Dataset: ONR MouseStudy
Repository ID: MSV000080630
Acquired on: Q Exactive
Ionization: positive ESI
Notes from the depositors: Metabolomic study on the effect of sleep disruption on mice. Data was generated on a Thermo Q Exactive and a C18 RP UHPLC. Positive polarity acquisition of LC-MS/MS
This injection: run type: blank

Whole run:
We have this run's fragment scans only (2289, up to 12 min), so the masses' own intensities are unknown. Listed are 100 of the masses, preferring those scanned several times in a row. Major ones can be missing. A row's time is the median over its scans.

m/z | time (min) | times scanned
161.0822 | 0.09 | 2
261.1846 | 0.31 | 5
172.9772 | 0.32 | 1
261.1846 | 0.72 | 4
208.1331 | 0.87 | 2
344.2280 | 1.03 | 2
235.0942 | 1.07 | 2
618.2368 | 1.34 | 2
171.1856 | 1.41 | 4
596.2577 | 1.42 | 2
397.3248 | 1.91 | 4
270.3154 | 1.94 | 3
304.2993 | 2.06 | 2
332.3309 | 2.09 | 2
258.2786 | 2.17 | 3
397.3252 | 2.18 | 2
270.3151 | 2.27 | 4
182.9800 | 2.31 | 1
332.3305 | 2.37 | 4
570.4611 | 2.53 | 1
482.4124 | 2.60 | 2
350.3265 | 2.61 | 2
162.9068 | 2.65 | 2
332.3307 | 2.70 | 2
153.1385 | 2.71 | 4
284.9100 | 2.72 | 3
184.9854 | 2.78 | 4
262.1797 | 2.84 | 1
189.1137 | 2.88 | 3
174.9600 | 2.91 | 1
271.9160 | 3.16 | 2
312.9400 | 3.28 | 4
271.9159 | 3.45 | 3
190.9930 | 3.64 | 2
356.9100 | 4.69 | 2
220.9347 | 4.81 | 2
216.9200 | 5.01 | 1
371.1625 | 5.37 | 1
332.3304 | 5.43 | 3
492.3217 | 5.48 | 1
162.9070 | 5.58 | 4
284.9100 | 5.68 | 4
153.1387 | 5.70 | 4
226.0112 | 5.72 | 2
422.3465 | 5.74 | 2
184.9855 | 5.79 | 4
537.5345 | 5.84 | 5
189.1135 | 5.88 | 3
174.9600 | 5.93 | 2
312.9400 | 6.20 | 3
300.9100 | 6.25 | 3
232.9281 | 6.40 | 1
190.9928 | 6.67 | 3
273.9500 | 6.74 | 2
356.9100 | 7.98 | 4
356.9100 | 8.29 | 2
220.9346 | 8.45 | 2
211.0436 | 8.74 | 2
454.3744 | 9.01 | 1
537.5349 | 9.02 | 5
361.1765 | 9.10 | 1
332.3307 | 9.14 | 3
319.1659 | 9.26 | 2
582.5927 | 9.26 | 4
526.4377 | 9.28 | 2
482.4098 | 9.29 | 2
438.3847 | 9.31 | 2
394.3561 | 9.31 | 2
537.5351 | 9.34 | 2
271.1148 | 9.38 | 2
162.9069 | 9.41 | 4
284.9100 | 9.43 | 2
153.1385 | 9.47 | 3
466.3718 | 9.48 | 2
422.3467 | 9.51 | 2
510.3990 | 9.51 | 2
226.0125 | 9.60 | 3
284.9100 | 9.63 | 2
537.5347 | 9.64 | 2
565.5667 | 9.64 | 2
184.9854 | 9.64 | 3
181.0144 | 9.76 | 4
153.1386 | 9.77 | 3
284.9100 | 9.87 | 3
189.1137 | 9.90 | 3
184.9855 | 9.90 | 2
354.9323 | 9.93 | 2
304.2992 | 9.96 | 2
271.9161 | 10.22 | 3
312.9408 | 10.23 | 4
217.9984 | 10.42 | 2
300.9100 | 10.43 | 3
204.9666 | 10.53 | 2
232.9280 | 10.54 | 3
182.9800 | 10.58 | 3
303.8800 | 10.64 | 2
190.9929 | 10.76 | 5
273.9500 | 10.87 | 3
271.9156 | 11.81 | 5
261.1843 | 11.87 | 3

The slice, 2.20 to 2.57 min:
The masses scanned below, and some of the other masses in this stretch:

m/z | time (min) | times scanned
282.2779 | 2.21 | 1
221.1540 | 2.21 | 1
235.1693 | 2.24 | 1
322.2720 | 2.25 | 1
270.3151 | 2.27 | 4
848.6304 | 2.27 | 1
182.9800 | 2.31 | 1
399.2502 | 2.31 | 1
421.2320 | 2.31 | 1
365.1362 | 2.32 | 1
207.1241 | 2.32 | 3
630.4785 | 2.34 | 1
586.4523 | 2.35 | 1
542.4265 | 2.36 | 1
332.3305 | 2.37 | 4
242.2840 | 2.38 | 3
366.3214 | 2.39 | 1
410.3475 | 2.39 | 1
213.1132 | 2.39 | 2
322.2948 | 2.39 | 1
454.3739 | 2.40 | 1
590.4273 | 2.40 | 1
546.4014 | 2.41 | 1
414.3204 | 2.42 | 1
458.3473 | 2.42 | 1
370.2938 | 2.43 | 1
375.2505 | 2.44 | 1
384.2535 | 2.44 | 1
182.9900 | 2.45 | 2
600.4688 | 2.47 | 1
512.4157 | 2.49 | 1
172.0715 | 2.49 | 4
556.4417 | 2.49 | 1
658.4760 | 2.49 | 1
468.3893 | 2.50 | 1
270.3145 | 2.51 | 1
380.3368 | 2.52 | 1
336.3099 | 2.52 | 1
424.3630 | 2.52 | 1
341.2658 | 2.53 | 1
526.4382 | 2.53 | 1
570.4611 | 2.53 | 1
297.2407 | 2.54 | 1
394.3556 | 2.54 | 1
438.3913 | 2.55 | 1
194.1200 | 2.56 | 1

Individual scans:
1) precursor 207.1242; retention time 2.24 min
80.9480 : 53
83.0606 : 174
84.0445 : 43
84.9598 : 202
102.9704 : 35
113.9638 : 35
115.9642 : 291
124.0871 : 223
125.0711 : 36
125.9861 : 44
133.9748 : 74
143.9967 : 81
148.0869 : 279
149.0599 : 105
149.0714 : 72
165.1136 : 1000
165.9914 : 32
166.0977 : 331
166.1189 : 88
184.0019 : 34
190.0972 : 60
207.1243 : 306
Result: Peaks explained: 166.0977 C8H12N3O+, 165.1136 C8H13N4+, 149.0714 C8H9N2O+, 148.0869 C8H10N3+, 124.0871 C6H10N3+, 83.0606 C4H7N2+. Ion formula C10H15N4O+; adduct and structure open.

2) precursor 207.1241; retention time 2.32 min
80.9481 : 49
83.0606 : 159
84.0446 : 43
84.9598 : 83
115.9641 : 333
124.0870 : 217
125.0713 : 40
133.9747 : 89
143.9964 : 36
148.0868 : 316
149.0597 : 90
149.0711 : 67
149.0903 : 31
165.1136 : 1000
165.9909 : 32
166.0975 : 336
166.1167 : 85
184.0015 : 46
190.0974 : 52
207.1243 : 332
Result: Peaks explained: 166.0975 C8H12N3O+, 165.1136 C8H13N4+, 149.0711 C8H9N2O+, 148.0868 C8H10N3+, 124.0870 C6H10N3+, 83.0606 C4H7N2+. Ion formula C10H15N4O+; adduct and structure open.

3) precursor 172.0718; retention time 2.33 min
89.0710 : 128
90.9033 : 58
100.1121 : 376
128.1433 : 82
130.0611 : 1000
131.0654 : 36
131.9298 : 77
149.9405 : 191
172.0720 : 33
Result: Likely formula C6H9N3O3 ([M+H]+, ion C6H10N3O3+).

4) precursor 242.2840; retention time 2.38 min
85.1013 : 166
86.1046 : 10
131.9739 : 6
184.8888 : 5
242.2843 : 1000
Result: Ion formula C16H36N+; adduct and structure open. Class: Organonitrogen compounds.

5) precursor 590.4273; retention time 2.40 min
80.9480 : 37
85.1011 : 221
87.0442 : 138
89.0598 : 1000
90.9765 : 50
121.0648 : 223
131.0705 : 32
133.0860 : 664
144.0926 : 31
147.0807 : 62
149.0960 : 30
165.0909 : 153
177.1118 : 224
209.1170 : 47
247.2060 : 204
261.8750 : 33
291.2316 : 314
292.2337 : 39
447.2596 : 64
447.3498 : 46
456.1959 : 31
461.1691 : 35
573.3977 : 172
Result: Assigned ions: 291.2316 C19H31O2+, 121.0648 C8H9O+. Tentatively CCCCCCCCCc1ccc(OCCOCCOCCOCCOCCOCCOCCOCCO)cc1 or a related isomer (C31H56O9, [M+NH4]+). Class: Phenol ethers.
Possible structures for C31H56O9 [M+NH4]+ (probability): 0.30 CCCCCCCCCc1ccc(OCCOCCOCCOCCOCCOCCOCCOCCO)cc1 | 0.20 CCCCCCC(C)(C)c1ccc(OCCOCCOCCOCCOCCOCCOCCOCCO)cc1 | 0.50 not listed

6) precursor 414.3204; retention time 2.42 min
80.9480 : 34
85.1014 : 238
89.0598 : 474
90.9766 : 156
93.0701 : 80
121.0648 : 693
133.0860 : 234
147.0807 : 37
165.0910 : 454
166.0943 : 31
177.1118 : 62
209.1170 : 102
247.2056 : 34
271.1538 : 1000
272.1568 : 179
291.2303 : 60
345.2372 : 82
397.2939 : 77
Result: Fragments: 271.1538 C14H23O5+, 165.0910 C10H13O2+, 121.0648 C8H9O+, 85.1014 C6H13+. Likely formula C23H40O5 ([M+NH4]+, ion C23H44NO5+).

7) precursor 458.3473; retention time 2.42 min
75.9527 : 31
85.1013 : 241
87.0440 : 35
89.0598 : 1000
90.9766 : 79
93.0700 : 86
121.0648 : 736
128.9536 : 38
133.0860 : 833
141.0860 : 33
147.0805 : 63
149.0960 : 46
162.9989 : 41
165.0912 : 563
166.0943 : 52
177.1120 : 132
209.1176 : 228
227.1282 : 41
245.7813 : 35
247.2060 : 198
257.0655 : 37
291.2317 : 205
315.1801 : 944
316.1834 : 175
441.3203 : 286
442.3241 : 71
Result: Neutral losses: NH3 to 441.3203. Fragment formulas: 315.1801 C16H27O6+, 165.0912 C10H13O2+, 121.0648 C8H9O+. Likely formula C25H44O6 ([M+NH4]+, ion C25H48NO6+). Class: Benzene and substituted derivatives.
Possible structures for C25H44O6 [M+NH4]+ (probability): 0.28 CCCCCCC(C)(C)c1ccc(OCCOCCOCCOCCOCCO)cc1 | 0.14 CCCCCCCCCc1ccc(OCCOCCOCCOCCOCCO)cc1 | 0.58 not listed

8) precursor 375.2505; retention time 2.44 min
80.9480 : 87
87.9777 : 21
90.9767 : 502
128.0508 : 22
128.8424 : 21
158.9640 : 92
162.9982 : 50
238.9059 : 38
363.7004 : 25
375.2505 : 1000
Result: Ion formula C21H36NaO4+; adduct and structure open. This ion alone may not settle the call.

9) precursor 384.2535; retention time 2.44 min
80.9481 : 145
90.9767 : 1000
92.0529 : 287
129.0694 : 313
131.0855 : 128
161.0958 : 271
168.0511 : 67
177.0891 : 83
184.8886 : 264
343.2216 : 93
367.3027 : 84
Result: No formula scored well. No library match.

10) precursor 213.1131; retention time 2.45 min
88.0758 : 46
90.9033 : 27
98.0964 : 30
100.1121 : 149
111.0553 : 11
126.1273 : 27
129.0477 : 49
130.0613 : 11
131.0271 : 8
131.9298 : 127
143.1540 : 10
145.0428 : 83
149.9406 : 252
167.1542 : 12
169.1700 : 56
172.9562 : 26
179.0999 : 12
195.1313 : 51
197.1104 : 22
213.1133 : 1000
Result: Ion formula probably C12H13N4+. This ion alone may not settle the call.

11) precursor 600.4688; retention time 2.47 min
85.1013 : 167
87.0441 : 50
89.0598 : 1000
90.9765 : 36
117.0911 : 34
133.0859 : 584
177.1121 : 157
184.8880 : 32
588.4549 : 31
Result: Peaks explained: 133.0859 C6H13O3+, 89.0598 C4H9O2+, 85.1013 C6H13+. [M+NH4]+ of C30H62O10; probably Polidocanol, CCCCCCCCCCCCOCCOCCOCCOCCOCCOCCOCCOCCOCCO or a near isomer. Class: Organooxygen compounds.

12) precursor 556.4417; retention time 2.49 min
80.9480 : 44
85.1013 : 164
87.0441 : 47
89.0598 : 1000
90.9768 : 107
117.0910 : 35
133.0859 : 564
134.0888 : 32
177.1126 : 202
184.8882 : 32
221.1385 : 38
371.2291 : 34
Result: Assigned ions: 177.1126 C8H17O4+, 133.0859 C6H13O3+, 89.0598 C4H9O2+, 87.0441 C4H7O2+, 85.1013 C6H13+. Tentatively Octaethylene glycol monododecyl ether, CCCCCCCCCCCCOCCOCCOCCOCCOCCOCCOCCOCCO or a related isomer (C28H58O9, [M+NH4]+). Class: Organooxygen compounds.

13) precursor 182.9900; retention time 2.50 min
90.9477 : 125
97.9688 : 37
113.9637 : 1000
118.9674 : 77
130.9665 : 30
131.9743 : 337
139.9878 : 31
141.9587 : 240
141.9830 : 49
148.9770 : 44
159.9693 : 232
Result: Likely inorganic or metal-containing ion.

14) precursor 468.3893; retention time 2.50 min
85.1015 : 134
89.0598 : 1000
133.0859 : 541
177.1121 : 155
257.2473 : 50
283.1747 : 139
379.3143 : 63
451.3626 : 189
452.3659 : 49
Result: Neutral losses: NH3 to 451.3626. Fragment formulas: 451.3626 C24H51O7+, 283.1747 C12H27O7+. Likely formula C24H50O7 ([M+NH4]+, ion C24H54NO7+). Class: Organooxygen compounds.
Possible structures for C24H50O7 [M+NH4]+ (probability): 0.20 Hexaethylene glycol monododecyl ether, CCCCCCCCCCCCOCCOCCOCCOCCOCCOCCO | 0.05 CCCCCCCCCCC(C)OCCOCCOCCOCCOCCOCCO (in silico) | 0.75 not listed

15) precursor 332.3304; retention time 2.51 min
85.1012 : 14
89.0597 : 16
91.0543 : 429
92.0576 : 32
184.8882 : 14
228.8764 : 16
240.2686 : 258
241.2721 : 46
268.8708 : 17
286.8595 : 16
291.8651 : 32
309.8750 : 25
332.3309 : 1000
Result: Assigned product ions: 240.2686 C16H34N+, 91.0543 C7H7+. [M]+ of C23H42N; probably Benzyl-dimethyl-tetradecylammonium, CCCCCCCCCCCCCC[N+](C)(C)Cc1ccccc1 or a near isomer. Class: Benzene and substituted derivatives.
Possible structures for C23H42N [M]+ (probability): 0.46 Benzyl-dimethyl-tetradecylammonium, CCCCCCCCCCCCCC[N+](C)(C)Cc1ccccc1 | 0.54 not listed

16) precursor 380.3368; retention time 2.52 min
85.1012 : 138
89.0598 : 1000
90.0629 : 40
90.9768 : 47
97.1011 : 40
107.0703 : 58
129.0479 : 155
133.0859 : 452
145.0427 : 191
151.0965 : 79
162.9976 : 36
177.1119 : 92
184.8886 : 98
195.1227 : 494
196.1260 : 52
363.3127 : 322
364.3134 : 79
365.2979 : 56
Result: Peaks explained: 363.3127 C20H43O5+, 195.1227 C8H19O5+. [M+NH4]+ of C20H42O5; probably 3,6,9,12-Tetraoxatetracosan-1-ol, CCCCCCCCCCCCOCCOCCOCCOCCO or a near isomer. Class: Organooxygen compounds.

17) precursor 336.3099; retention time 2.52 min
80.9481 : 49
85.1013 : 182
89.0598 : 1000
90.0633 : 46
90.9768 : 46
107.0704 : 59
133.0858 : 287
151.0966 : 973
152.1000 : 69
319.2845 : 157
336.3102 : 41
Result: Fragment formulas: 319.2845 C18H39O4+, 151.0966 C6H15O4+, 85.1013 C6H13+. [M+NH4]+ of C18H38O4: Triethylene Glycol Monododecyl Ether, CCCCCCCCCCCCOCCOCCOCCO, or an isomer much like it. Class: Organooxygen compounds.
Possible structures for C18H38O4 [M+NH4]+ (probability): 0.48 Triethylene Glycol Monododecyl Ether, CCCCCCCCCCCCOCCOCCOCCO | 0.06 2-[2-[2-(10-methylundecoxy)ethoxy]ethoxy]ethanol, CC(C)CCCCCCCCCOCCOCCOCCO | 0.05 2-[2-[2-(3-methylundecoxy)ethoxy]ethoxy]ethanol, CCCCCCCCC(C)CCOCCOCCOCCO | 0.04 2-[2-[2-(9-methylundecoxy)ethoxy]ethoxy]ethanol, CCC(C)CCCCCCCCOCCOCCOCCO | 0.03 2-[2-[2-(5-methylundecoxy)ethoxy]ethoxy]ethanol, CCCCCCC(C)CCCCOCCOCCOCCO | 0.34 not listed

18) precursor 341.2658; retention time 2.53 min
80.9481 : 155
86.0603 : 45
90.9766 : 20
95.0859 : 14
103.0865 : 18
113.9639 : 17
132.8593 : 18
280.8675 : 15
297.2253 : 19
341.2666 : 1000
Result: Comes out with scan 17, and together they fit one molecule, C18H38O4, as [M+NH4]+ there and [M+Na]+ here. That would make the ion C18H38NaO4+.

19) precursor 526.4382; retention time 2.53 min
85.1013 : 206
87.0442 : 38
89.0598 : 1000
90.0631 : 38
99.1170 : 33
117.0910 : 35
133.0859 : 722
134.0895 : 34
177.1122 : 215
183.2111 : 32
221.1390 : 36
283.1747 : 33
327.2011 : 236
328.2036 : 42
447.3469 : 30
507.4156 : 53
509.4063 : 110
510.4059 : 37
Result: No formula scored well. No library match.

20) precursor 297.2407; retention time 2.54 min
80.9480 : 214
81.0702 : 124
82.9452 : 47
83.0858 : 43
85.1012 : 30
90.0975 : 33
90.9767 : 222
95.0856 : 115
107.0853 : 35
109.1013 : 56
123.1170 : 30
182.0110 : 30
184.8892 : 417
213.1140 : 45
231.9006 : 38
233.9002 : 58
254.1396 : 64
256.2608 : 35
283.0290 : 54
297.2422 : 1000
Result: No formula scored well. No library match.

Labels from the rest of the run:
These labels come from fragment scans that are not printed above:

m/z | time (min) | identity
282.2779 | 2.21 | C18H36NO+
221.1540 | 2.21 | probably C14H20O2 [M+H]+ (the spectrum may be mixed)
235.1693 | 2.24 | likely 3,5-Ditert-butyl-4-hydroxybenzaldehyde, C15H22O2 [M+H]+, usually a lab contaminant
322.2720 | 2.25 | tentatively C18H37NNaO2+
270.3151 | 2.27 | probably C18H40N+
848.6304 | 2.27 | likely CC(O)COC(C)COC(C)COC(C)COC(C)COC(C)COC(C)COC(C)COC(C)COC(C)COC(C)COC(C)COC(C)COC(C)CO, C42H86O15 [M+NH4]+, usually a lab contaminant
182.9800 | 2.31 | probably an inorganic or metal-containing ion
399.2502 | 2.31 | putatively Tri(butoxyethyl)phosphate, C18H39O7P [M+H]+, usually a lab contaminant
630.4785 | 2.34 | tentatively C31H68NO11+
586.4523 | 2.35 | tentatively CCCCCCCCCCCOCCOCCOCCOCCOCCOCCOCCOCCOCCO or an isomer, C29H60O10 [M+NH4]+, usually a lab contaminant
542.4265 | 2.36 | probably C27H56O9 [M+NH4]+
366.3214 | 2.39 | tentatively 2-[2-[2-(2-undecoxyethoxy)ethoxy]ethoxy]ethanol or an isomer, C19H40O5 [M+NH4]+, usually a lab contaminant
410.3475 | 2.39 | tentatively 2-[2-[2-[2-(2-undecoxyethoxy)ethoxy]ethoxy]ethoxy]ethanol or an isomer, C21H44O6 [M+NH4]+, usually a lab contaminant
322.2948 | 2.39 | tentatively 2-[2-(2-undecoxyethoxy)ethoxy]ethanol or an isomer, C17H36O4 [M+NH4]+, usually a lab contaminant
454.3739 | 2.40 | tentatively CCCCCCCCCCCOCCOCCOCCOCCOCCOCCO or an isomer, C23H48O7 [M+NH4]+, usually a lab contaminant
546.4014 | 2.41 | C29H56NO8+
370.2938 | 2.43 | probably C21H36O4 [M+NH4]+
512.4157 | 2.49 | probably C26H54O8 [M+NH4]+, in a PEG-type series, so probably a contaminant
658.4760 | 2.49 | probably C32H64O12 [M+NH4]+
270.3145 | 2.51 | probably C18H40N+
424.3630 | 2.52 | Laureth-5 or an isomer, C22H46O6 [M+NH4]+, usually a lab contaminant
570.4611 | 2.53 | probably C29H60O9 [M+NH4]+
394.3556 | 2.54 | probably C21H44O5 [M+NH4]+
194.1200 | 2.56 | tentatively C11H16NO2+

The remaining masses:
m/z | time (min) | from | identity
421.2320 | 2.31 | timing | probably [M+Na]+ of the molecule that gives 399.2502 (putatively Tri(butoxyethyl)phosphate), usually a lab contaminant
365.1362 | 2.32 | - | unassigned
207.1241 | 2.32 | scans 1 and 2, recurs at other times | C10H15N4O+ (perhaps background, or a peak's tail)
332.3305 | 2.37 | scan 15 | likely Benzyl-dimethyl-tetradecylammonium or an isomer, C23H42N [M]+, usually a lab contaminant
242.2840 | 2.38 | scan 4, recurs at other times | C16H36N+ (perhaps background, or a peak's tail)
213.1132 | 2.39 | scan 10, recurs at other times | tentatively C12H13N4+ (perhaps background, or a peak's tail)
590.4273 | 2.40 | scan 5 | tentatively CCCCCCCCCc1ccc(OCCOCCOCCOCCOCCOCCOCCOCCO)cc1 or an isomer, C31H56O9 [M+NH4]+, usually a lab contaminant
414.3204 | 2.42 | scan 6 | probably C23H40O5 [M+NH4]+
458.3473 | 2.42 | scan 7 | probably C25H44O6 [M+NH4]+
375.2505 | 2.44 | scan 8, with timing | probably [M+Na]+ of the molecule that gives 370.2938 (C21H36O4)
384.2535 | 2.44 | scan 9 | unassigned
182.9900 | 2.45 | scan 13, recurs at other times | probably an inorganic or metal-containing ion (perhaps background, or a peak's tail)
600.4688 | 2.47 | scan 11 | likely Polidocanol or an isomer, C30H62O10 [M+NH4]+, usually a lab contaminant
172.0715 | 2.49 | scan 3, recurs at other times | probably C6H9N3O3 [M+H]+ (perhaps background, or a peak's tail)
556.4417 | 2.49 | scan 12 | tentatively Octaethylene glycol monododecyl ether or an isomer, C28H58O9 [M+NH4]+, usually a lab contaminant
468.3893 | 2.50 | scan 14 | probably C24H50O7 [M+NH4]+, in a PEG-type series, so probably a contaminant
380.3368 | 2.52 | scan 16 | likely 3,6,9,12-Tetraoxatetracosan-1-ol or an isomer, C20H42O5 [M+NH4]+, usually a lab contaminant
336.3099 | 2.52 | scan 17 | Triethylene Glycol Monododecyl Ether or an isomer, C18H38O4 [M+NH4]+, usually a lab contaminant
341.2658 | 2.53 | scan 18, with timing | probably [M+Na]+ of the molecule that gives 336.3099 (Triethylene Glycol Monododecyl Ether or an isomer), usually a lab contaminant
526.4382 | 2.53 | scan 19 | unassigned
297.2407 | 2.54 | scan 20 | unassigned
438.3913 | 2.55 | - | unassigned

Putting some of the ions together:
- At 2.31 min, 2 masses probably come from one molecule, putatively Tri(butoxyethyl)phosphate (C18H39O7P), usually a lab contaminant: 399.2502 [M+H]+ and 421.2320 [M+Na]+.
- At 2.43 min, 2 masses probably come from one molecule, C21H36O4: 370.2938 [M+NH4]+ and 375.2505 [M+Na]+.
- At 2.52 min, 2 masses probably come from one molecule, Triethylene Glycol Monododecyl Ether or an isomer (C18H38O4), usually a lab contaminant: 336.3099 [M+NH4]+ and 341.2658 [M+Na]+.